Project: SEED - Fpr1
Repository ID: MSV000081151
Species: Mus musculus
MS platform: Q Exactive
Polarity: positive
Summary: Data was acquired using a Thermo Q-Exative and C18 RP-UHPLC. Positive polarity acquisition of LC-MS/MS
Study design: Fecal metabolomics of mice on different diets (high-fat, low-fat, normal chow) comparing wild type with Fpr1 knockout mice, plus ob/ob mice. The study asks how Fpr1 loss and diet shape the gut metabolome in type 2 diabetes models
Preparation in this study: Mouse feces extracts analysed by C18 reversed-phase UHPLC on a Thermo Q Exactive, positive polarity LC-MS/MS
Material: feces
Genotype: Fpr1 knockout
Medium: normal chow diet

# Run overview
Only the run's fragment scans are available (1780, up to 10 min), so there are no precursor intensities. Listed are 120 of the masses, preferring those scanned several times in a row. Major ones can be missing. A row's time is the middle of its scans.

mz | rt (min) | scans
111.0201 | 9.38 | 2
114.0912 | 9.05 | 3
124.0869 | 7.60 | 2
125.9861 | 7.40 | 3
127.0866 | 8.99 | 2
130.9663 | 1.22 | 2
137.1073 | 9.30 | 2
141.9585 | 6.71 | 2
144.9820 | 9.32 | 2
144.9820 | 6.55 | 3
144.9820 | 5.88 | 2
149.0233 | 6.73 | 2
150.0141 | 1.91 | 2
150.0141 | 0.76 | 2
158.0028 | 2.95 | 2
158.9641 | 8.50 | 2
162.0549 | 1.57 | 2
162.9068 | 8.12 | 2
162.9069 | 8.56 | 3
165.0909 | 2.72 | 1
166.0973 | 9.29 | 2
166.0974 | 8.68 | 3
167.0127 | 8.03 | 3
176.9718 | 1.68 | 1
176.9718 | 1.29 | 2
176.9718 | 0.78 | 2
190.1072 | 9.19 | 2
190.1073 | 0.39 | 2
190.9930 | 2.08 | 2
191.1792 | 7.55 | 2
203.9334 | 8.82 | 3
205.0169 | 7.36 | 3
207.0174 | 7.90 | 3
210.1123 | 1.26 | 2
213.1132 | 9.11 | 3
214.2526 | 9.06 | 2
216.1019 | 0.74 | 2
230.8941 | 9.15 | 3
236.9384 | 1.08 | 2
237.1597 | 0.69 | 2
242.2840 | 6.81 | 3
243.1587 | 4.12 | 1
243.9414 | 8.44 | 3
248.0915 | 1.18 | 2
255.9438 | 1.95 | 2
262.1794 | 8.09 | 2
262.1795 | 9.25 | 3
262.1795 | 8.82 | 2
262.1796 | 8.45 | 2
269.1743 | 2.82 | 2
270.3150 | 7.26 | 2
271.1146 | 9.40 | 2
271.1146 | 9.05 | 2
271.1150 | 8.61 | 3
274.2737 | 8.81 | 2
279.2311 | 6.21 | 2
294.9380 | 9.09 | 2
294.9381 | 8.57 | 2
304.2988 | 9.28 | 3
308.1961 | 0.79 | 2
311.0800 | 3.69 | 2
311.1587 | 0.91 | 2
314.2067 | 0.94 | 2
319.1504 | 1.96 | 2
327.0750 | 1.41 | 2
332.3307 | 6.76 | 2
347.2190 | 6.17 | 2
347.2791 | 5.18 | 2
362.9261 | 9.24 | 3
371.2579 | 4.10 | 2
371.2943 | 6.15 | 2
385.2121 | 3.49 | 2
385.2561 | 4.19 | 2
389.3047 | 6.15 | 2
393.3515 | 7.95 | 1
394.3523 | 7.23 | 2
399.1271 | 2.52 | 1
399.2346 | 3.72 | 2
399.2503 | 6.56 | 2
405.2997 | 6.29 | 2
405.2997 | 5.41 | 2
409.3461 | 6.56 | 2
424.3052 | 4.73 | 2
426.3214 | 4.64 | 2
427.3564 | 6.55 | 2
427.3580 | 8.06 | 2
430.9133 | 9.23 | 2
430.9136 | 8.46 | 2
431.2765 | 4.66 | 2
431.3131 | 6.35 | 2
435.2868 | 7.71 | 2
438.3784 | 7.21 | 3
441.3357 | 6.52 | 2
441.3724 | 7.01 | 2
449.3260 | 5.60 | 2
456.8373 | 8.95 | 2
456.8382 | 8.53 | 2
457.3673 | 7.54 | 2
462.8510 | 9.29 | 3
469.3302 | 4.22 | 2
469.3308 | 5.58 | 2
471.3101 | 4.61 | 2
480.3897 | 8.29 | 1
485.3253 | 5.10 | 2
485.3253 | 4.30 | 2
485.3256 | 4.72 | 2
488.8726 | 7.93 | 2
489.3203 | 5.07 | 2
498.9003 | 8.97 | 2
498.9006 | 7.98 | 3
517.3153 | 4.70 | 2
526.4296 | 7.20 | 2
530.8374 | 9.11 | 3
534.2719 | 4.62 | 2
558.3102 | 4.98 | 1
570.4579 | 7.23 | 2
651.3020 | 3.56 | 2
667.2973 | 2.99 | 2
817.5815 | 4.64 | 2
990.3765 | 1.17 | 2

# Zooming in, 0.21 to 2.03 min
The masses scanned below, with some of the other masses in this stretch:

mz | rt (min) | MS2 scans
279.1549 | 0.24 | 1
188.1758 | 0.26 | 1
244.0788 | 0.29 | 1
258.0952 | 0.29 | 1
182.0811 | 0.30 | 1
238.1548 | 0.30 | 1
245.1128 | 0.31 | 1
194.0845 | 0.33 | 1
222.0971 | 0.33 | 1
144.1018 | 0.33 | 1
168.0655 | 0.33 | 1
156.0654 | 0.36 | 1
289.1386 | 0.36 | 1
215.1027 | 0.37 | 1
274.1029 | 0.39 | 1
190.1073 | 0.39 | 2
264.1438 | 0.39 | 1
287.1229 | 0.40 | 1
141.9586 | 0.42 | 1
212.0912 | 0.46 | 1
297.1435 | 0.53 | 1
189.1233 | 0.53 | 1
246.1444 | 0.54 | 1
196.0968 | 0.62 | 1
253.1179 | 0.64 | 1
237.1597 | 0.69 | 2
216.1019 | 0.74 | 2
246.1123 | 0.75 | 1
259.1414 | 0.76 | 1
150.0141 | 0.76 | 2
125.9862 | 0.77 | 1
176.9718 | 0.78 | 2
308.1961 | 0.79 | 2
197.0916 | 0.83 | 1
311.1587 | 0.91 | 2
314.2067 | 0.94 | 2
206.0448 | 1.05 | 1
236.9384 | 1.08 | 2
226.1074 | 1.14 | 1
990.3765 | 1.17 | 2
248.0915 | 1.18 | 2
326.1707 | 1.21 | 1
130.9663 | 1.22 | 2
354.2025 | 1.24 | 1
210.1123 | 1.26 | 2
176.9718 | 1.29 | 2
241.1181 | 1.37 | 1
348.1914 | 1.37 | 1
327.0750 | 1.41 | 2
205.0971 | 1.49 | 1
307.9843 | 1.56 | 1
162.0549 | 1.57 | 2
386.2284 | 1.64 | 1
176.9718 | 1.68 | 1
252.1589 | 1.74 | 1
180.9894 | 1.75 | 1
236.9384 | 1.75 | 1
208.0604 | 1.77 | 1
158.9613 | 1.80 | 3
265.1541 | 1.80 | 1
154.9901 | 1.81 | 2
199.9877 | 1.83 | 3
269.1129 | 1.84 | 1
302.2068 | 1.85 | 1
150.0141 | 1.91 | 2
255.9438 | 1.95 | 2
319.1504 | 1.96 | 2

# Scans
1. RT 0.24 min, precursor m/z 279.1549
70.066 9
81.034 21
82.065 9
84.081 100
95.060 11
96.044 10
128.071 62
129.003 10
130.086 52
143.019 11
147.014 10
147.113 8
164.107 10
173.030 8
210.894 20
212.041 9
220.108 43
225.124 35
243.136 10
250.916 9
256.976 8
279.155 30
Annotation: Ion C11H23N2O6+, likely [M+H]+ of C11H22N2O6; structure open. Estimated probability 0.93. Likely class: Carboxylic acids and derivatives.
Possible structures for C11H22N2O6 [M+H]+ (probability): NC(CCCCNCC(=O)C(O)C(O)CO)C(=O)O, p=40%; NC(CCCCNCC1(O)OCC(O)C1O)C(=O)O, p=23%; other, p=37%
Peak assignments: 70.066 = C4H8N+; 81.034 = C5H5O+; 82.065 = C5H8N+; 84.081 = C5H10N+; 95.060 = C5H7N2+; 96.044 = C5H6NO+; 128.071 = C6H10NO2+; 130.086 = C6H12NO2+; 147.113 = C6H15N2O2+; 164.107 = C10H14NO+; 225.124 = C11H17N2O3+ loss of 3 H2O; 279.155 = C11H23N2O6+ (precursor)

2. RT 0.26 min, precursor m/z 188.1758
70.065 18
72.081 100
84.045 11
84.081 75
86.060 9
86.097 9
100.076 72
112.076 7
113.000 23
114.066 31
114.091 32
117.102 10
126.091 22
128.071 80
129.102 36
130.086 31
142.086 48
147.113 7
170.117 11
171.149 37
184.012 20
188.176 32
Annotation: Ion C9H22N3O+, likely [M+H]+ of C9H21N3O; structure open. Estimated probability 0.93.
Possible structures for C9H21N3O [M+H]+ (probability): N1-Acetylspermidine, CC(=O)NCCCNCCCCN, p=18%; other, p=82%
Peak assignments: 70.065 = C4H8N+; 72.081 = C4H10N+; 84.045 = C4H6NO+; 84.081 = C5H10N+; 86.060 = C4H8NO+; 86.097 = C5H12N+; 100.076 = C5H10NO+ loss of C4H12N2; 114.091 = C6H12NO+ loss of C3H10N2; 117.102 = C5H13N2O+ loss of C4H9N; 129.102 = C6H13N2O+ loss of C3H9N; 171.149 = C9H19N2O+ loss of NH3; 188.176 = C9H22N3O+ (precursor)

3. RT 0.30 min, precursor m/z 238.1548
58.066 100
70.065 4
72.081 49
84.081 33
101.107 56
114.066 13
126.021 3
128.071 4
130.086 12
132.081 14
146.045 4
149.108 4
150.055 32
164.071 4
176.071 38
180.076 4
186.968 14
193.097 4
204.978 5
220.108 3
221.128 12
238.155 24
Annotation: Ion formula C12H20N3O2+; adduct and structure open. Estimated probability 0.95.
Peak assignments: 58.066 = C3H8N+; 70.065 = C4H8N+; 72.081 = C4H10N+; 84.081 = C5H10N+; 101.107 = C5H13N2+; 114.066 = C4H8N3O+; 128.071 = C6H10NO2+; 130.086 = C6H12NO2+; 132.081 = C9H10N+; 150.055 = C8H8NO2+ loss of C4H12N2; 164.071 = C9H10NO2+ loss of C3H10N2; 180.076 = C8H10N3O2+ loss of C4H10; 221.128 = C12H17N2O2+ loss of NH3; 238.155 = C12H20N3O2+ (precursor)

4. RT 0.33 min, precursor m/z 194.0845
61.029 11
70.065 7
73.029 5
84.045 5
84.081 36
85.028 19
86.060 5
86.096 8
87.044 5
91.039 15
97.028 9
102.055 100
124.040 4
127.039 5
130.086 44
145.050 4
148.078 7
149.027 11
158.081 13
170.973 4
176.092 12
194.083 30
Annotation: Ion C7H16NO3S+, likely [M+H]+ of C7H15NO3S; structure open. Estimated probability 0.89. Likely class: Carboxylic acids and derivatives.
Possible structures for C7H15NO3S [M+H]+ (probability): CCNC(CCS(C)=O)C(=O)O (in silico), p=19%; other, p=81%
Peak assignments: 61.029 = C2H5O2+; 70.065 = C4H8N+; 73.029 = C3H5O2+; 84.045 = C4H6NO+; 84.081 = C5H10N+; 85.028 = C4H5O2+; 86.060 = C4H8NO+; 86.096 = C5H12N+; 87.044 = C4H7O2+; 91.039 = C3H7O3+; 97.028 = C5H5O2+; 102.055 = C4H8NO2+ loss of C3H8OS; 130.086 = C6H12NO2+ loss of CH4OS; 148.078 = C6H14NOS+ loss of CH2O2; 149.027 = C5H9O3S+ loss of C2H7N; 158.081 = C7H12NO3+; 194.083 = C7H16NO3S+ (precursor)

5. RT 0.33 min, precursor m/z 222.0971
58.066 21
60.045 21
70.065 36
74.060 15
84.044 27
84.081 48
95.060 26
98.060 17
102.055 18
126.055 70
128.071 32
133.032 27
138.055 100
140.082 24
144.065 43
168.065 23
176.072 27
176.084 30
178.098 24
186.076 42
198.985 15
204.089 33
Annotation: Ion formula C8H16NO6+; adduct and structure open. Estimated probability 1.00. Likely class: Organooxygen compounds.
Possible structures for C8H15NO6 [M+H]+ (probability): N-Acetyl-D-Mannosamine, CC(=O)NC(C=O)C(O)C(O)C(O)CO, p=16%; N-acetylglucosamine, CC(=O)NC1C(O)OC(CO)C(O)C1O, p=7%; C=C(O)NC1C(O)OC(CO)C(O)C1O, p=7%; CC(=O)NC1C(O)C(O)OC(CO)C1O, p=6%; other, p=64%
Peak assignments: 58.066 = C3H8N+; 60.045 = C2H6NO+; 70.065 = C4H8N+; 74.060 = C3H8NO+; 84.044 = C4H6NO+; 84.081 = C5H10N+; 98.060 = C5H8NO+; 102.055 = C4H8NO2+; 126.055 = C6H8NO2+; 128.071 = C6H10NO2+ loss of C2H6O4; 138.055 = C7H8NO2+; 144.065 = C6H10NO3+ loss of C2H6O3; 168.065 = C8H10NO3+ loss of 3 H2O; 186.076 = C8H12NO4+ loss of 2 H2O

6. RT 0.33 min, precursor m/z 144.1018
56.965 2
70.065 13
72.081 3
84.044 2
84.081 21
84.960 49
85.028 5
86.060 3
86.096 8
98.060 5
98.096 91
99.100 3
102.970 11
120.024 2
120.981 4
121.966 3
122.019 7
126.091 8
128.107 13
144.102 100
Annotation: Ion formula C7H14NO2+; adduct and structure open. Estimated probability 1.00.
Peak assignments: 70.065 = C4H8N+ loss of C3H6O2; 84.081 = C5H10N+ loss of C2H4O2; 85.028 = C4H5O2+ loss of C3H9N; 86.096 = C5H12N+ loss of C2H2O2; 98.060 = C5H8NO+ loss of C2H6O; 98.096 = C6H12N+ loss of CH2O2; 126.091 = C7H12NO+ loss of H2O; 144.102 = C7H14NO2+ (precursor)

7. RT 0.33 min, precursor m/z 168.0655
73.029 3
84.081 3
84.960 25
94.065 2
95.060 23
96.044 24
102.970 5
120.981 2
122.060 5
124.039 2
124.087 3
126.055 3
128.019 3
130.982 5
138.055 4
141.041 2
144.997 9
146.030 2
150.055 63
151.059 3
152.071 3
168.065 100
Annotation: Ion formula C8H10NO3+; adduct and structure open. Estimated probability 0.97.
Peak assignments: 73.029 = C3H5O2+ loss of C5H5NO; 84.081 = C5H10N+ loss of C3O3; 96.044 = C5H6NO+ loss of C3H4O2; 122.060 = C7H8NO+ loss of CH2O2; 126.055 = C6H8NO2+ loss of C2H2O; 138.055 = C7H8NO2+ loss of CH2O; 150.055 = C8H8NO2+ loss of H2O; 168.065 = C8H10NO3+ (precursor)

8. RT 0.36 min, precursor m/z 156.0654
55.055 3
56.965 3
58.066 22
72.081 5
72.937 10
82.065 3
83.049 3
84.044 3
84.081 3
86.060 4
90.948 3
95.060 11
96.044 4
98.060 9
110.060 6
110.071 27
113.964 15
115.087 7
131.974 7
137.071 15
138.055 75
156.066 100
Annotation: Ion formula C7H10NO3+; adduct and structure open. Estimated probability 0.96.
Peak assignments: 58.066 = C3H8N+ loss of C4H2O3; 72.081 = C4H10N+ loss of C3O3; 82.065 = C5H8N+ loss of C2H2O3; 86.060 = C4H8NO+ loss of C3H2O2; 96.044 = C5H6NO+ loss of C2H4O2; 98.060 = C5H8NO+ loss of C2H2O2; 110.060 = C6H8NO+ loss of CH2O2; 138.055 = C7H8NO2+ loss of H2O; 156.066 = C7H10NO3+ (precursor)

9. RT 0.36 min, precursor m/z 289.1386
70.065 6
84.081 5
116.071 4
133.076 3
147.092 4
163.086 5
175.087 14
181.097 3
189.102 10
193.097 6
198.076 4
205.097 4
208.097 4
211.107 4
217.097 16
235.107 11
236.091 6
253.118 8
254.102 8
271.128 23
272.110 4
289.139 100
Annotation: Ion C12H21N2O6+, likely [M+H]+ of C12H20N2O6; structure open. Estimated probability 0.97.
Possible structures for C12H20N2O6 [M+H]+ (probability): 4-[6-(2,3,4-trihydroxybutyl)pyrazin-2-yl]butane-1,2,3-triol, OCC(O)C(O)Cc1cncc(CC(O)C(O)CO)n1, p=9%; 4-[5-(2,3,4-trihydroxybutyl)pyrazin-2-yl]butane-1,2,3-triol, OCC(O)C(O)Cc1cnc(CC(O)C(O)CO)cn1 (in silico), p=8%; 1-[5-(3,4-dihydroxybutyl)pyrazin-2-yl]butane-1,2,3,4-tetrol, OCC(O)CCc1cnc(C(O)C(O)C(O)CO)cn1, p=4%; other, p=79%
Peak assignments: 70.065 = C4H8N+; 84.081 = C5H10N+; 116.071 = C5H10NO2+; 133.076 = C8H9N2+; 147.092 = C9H11N2+; 163.086 = C9H11N2O+; 175.087 = C10H11N2O+; 181.097 = C9H13N2O2+; 189.102 = C11H13N2O+; 193.097 = C10H13N2O2+; 198.076 = C9H12NO4+ loss of C3H9NO2; 205.097 = C11H13N2O2+; 208.097 = C11H14NO3+; 211.107 = C10H15N2O3+ loss of C2H6O3; 217.097 = C12H13N2O2+; 235.107 = C12H15N2O3+ loss of 3 H2O; 236.091 = C12H14NO4+ loss of 2 H2O + NH3; 253.118 = C12H17N2O4+ loss of 2 H2O; 254.102 = C12H16NO5+ loss of H2O + NH3; 271.128 = C12H19N2O5+ loss of H2O; 289.139 = C12H21N2O6+ (precursor)

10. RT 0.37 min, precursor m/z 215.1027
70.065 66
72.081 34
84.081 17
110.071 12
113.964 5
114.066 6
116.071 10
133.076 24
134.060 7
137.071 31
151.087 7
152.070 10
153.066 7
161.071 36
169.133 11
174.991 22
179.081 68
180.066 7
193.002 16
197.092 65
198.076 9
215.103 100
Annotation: Ion C9H15N2O4+, likely [M+H]+ of C9H14N2O4; structure open. Estimated probability 0.97.
Peak assignments: 70.065 = C4H8N+; 72.081 = C4H10N+; 84.081 = C5H10N+; 116.071 = C5H10NO2+ loss of C4H5NO2; 133.076 = C8H9N2+; 134.060 = C8H8NO+; 137.071 = C7H9N2O+ loss of C2H6O3; 151.087 = C8H11N2O+ loss of CH2O2 + H2O; 152.070 = C8H10NO2+ loss of CH5NO2; 153.066 = C7H9N2O2+ loss of C2H6O2; 161.071 = C9H9N2O+ loss of 3 H2O; 179.081 = C9H11N2O2+ loss of 2 H2O; 180.066 = C9H10NO3+ loss of H2O + NH3; 197.092 = C9H13N2O3+ loss of H2O; 198.076 = C9H12NO4+ loss of NH3; 215.103 = C9H15N2O4+ (precursor)

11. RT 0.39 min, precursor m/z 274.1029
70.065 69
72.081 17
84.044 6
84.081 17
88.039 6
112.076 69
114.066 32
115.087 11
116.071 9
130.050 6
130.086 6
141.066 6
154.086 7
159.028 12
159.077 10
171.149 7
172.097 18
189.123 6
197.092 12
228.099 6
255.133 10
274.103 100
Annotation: Best ion formula, uncertain: C10H16N3O6+. Estimated probability 0.53.
Peak assignments: 70.065 = C4H8N+; 72.081 = C4H10N+; 84.044 = C4H6NO+; 84.081 = C5H10N+; 88.039 = C3H6NO2+; 112.076 = C6H10NO+; 114.066 = C4H8N3O+; 115.087 = C5H11N2O+; 130.050 = C5H8NO3+; 130.086 = C6H12NO2+; 141.066 = C6H9N2O2+; 154.086 = C8H12NO2+; 159.028 = C6H7O5+; 159.077 = C6H11N2O3+; 172.097 = C8H14NO3+; 197.092 = C9H13N2O3+ loss of CH3NO3; 274.103 = C10H16N3O6+ (precursor)

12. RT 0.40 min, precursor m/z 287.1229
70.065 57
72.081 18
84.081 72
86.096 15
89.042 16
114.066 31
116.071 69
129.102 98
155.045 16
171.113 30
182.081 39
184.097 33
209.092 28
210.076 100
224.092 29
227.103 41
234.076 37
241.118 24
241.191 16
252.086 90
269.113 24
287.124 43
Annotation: Best ion formula, uncertain: C12H19N2O6+. Estimated probability 0.54.
Peak assignments: 70.065 = C4H8N+; 72.081 = C4H10N+; 84.081 = C5H10N+; 86.096 = C5H12N+; 116.071 = C5H10NO2+; 129.102 = C6H13N2O+; 155.045 = C6H7N2O3+; 171.113 = C8H15N2O2+; 182.081 = C9H12NO3+; 184.097 = C9H14NO3+; 209.092 = C10H13N2O3+ loss of C2H6O3; 210.076 = C10H12NO4+ loss of C2H7NO2; 224.092 = C11H14NO4+ loss of CH5NO2; 227.103 = C10H15N2O4+ loss of C2H4O2; 234.076 = C12H12NO4+ loss of 2 H2O + NH3; 241.118 = C11H17N2O4+ loss of CH2O2; 252.086 = C12H14NO5+ loss of H2O + NH3; 269.113 = C12H17N2O5+ loss of H2O; 287.124 = C12H19N2O6+ (precursor)

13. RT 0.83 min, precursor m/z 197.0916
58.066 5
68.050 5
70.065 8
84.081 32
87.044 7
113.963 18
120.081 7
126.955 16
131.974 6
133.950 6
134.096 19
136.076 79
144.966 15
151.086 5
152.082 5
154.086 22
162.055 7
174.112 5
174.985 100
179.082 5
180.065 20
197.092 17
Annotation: Ion formula C9H13N2O3+; adduct and structure open.

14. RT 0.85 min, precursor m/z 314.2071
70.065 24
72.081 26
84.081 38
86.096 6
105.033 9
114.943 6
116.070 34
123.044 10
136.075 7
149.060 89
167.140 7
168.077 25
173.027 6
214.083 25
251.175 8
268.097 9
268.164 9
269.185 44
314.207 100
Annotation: Best ion formula, uncertain: C15H28N3O4+. Estimated probability 0.53.
Possible structures for C15H27N3O4 [M+H]+ (probability): Val-Val-Pro, CC(C)C(N)C(=O)NC(C(=O)N1CCCC1C(=O)O)C(C)C, p=41%; other, p=59%
Peak assignments: 70.065 = C4H8N+; 72.081 = C4H10N+; 84.081 = C5H10N+; 86.096 = C5H12N+; 105.033 = C7H5O+; 116.070 = C5H10NO2+; 123.044 = C7H7O2+; 136.075 = C8H10NO+; 149.060 = C9H9O2+; 168.077 = C7H10N3O2+; 214.083 = C8H12N3O4+; 251.175 = C14H23N2O2+ loss of CH5NO2; 269.185 = C14H25N2O3+ loss of CH3NO; 314.207 = C15H28N3O4+ (precursor)

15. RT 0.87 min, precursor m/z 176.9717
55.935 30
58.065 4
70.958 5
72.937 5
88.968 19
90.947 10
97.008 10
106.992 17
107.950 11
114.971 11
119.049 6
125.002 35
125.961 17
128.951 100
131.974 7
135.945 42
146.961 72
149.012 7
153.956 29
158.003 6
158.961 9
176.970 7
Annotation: Likely inorganic or metal-containing ion. Estimated probability 0.80.

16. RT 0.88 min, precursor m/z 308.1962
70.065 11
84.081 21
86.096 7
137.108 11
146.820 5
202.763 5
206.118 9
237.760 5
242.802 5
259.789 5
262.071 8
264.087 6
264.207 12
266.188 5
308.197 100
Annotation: Best ion formula, uncertain: C16H26N3O3+. Estimated probability 0.75.
Peak assignments: 70.065 = C4H8N+; 84.081 = C5H10N+; 86.096 = C5H12N+; 137.108 = C8H13N2+; 206.118 = C12H16NO2+; 264.207 = C15H26N3O+ loss of CO2; 308.197 = C16H26N3O3+ (precursor)

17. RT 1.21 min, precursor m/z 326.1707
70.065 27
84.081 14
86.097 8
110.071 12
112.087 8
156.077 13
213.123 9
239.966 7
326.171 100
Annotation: Ion C15H24N3O5+, likely [M+H]+ of C15H23N3O5; structure open. Estimated probability 0.74.
Peak assignments: 70.065 = C4H8N+; 84.081 = C5H10N+; 86.097 = C5H12N+; 110.071 = C5H8N3+; 112.087 = C5H10N3+; 156.077 = C6H10N3O2+; 213.123 = C10H17N2O3+; 326.171 = C15H24N3O5+ (precursor)

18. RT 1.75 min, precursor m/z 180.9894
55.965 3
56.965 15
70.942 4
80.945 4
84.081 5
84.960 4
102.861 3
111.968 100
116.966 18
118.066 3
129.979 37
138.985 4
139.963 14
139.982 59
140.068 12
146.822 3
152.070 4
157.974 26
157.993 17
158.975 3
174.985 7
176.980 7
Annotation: Likely inorganic or metal-containing ion. Estimated probability 0.80.

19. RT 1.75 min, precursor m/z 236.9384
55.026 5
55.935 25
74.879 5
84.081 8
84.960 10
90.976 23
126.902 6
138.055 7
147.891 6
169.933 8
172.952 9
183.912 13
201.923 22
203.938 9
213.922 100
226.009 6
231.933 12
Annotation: Likely inorganic or metal-containing ion. Estimated probability 0.80.

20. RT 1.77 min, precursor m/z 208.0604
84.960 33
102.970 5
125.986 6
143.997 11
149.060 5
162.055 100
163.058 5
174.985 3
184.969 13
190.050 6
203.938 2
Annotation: Probably not a sample metabolite as such: calcium adduct ion, CaC4H14N3O4+. Estimated probability 0.60.

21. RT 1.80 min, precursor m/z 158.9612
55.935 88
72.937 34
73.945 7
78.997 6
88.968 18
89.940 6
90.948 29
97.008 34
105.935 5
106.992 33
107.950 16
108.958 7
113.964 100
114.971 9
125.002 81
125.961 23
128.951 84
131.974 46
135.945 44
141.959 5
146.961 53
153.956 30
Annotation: Likely inorganic or metal-containing ion. Estimated probability 0.80.

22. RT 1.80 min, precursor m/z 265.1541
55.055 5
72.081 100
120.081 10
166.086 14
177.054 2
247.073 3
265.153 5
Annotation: Likely Valylphenylalanine, CC(C)C(N)C(=O)NC(Cc1ccccc1)C(=O)O or a close isomer (C14H20N2O3, [M+H]+). Estimated probability 0.77. Likely class: Carboxylic acids and derivatives.
Peak assignments: 55.055 = C4H7+; 72.081 = C4H10N+; 120.081 = C8H10N+; 166.086 = C9H12NO2+ loss of C5H9NO; 265.153 = C14H21N2O3+ (precursor)

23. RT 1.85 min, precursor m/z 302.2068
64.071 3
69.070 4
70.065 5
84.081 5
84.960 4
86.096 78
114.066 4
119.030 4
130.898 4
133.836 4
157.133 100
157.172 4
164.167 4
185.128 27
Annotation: [M+H]+ of C14H27N3O4; a weak lead is Ala-Ile-Val, CCC(C)C(NC(=O)C(C)N)C(=O)NC(C(=O)O)C(C)C or something close to it. Estimated probability 0.57.
Peak assignments: 69.070 = C5H9+; 70.065 = C4H8N+; 84.081 = C5H10N+; 86.096 = C5H12N+; 114.066 = C4H8N3O+; 157.133 = C8H17N2O+; 185.128 = C9H17N2O2+

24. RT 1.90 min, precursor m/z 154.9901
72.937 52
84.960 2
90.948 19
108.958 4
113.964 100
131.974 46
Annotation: Likely inorganic or metal-containing ion. Estimated probability 0.80.

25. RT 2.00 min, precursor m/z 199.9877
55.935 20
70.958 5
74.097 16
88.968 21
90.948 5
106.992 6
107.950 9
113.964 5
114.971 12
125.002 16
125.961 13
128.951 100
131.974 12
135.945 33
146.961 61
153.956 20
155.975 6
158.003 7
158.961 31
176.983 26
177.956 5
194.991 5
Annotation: Likely inorganic or metal-containing ion. Estimated probability 0.80.

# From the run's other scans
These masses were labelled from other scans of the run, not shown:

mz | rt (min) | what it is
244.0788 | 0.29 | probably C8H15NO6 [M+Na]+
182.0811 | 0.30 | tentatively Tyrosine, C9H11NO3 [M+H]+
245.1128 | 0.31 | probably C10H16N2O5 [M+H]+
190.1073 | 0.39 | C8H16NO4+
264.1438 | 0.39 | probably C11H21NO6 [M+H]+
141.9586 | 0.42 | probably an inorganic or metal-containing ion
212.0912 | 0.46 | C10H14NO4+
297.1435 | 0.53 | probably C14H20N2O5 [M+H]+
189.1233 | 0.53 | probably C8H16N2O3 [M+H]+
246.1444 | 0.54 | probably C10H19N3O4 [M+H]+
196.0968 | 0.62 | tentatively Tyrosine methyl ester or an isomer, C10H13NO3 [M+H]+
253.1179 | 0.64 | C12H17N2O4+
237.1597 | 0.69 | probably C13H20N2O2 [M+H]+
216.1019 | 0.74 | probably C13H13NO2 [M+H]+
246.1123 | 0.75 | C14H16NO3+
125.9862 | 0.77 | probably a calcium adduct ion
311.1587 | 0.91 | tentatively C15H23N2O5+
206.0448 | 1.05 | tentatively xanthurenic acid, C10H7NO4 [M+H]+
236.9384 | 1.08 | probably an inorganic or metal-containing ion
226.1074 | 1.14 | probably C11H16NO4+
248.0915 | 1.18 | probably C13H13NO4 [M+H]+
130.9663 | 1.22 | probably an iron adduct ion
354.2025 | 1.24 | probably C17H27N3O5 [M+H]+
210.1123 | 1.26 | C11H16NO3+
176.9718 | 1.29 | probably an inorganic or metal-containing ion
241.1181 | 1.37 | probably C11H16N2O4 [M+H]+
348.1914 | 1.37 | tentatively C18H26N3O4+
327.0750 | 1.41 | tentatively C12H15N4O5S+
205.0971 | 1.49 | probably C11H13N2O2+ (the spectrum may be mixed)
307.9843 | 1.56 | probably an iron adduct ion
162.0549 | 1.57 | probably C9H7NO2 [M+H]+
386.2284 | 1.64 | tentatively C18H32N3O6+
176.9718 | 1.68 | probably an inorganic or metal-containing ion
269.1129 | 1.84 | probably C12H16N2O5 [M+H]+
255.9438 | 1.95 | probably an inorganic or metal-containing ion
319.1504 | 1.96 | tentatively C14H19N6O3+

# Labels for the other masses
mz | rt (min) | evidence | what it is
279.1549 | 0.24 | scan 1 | probably C11H22N2O6 [M+H]+
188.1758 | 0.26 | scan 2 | probably C9H21N3O [M+H]+
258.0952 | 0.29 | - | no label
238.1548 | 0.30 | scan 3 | C12H20N3O2+
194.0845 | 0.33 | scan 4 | probably C7H15NO3S [M+H]+
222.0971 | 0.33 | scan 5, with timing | probably [M+H]+ of the molecule that gives 244.0788 (C8H15NO6)
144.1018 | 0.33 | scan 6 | C7H14NO2+
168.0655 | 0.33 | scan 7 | C8H10NO3+
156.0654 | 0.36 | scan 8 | C7H10NO3+
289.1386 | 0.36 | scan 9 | probably C12H20N2O6 [M+H]+
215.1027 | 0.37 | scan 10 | probably C9H14N2O4 [M+H]+
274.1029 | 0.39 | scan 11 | tentatively C10H16N3O6+
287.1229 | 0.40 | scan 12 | tentatively C12H19N2O6+
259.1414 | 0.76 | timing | probably [M+Na]+ of the molecule that gives 237.1597 (C13H20N2O2)
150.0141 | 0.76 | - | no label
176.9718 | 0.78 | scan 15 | probably an inorganic or metal-containing ion
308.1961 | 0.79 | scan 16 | tentatively C16H26N3O3+
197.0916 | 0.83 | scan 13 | probably C9H13N2O3+
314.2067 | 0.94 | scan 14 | tentatively C15H28N3O4+
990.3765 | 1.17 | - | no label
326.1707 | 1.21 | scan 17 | probably C15H23N3O5 [M+H]+
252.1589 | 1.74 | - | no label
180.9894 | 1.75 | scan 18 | probably an inorganic or metal-containing ion
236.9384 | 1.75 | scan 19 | probably an inorganic or metal-containing ion
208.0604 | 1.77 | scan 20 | probably a calcium adduct ion
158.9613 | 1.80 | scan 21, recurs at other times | probably an inorganic or metal-containing ion (perhaps background, or a peak's tail)
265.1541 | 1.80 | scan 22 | likely Valylphenylalanine or an isomer, C14H20N2O3 [M+H]+
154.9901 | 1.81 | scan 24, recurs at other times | probably an inorganic or metal-containing ion (perhaps background, or a peak's tail)
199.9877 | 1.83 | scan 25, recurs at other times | probably an inorganic or metal-containing ion (perhaps background, or a peak's tail)
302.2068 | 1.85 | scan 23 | tentatively Ala-Ile-Val or an isomer, C14H27N3O4 [M+H]+
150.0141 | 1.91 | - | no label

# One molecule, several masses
- At 0.29 min, 2 masses probably come from one molecule, C8H15NO6: 244.0788 [M+Na]+ and 222.0971 [M+H]+.
- At 0.69 min, 2 masses probably come from one molecule, C13H20N2O2: 237.1597 [M+H]+ and 259.1414 [M+Na]+.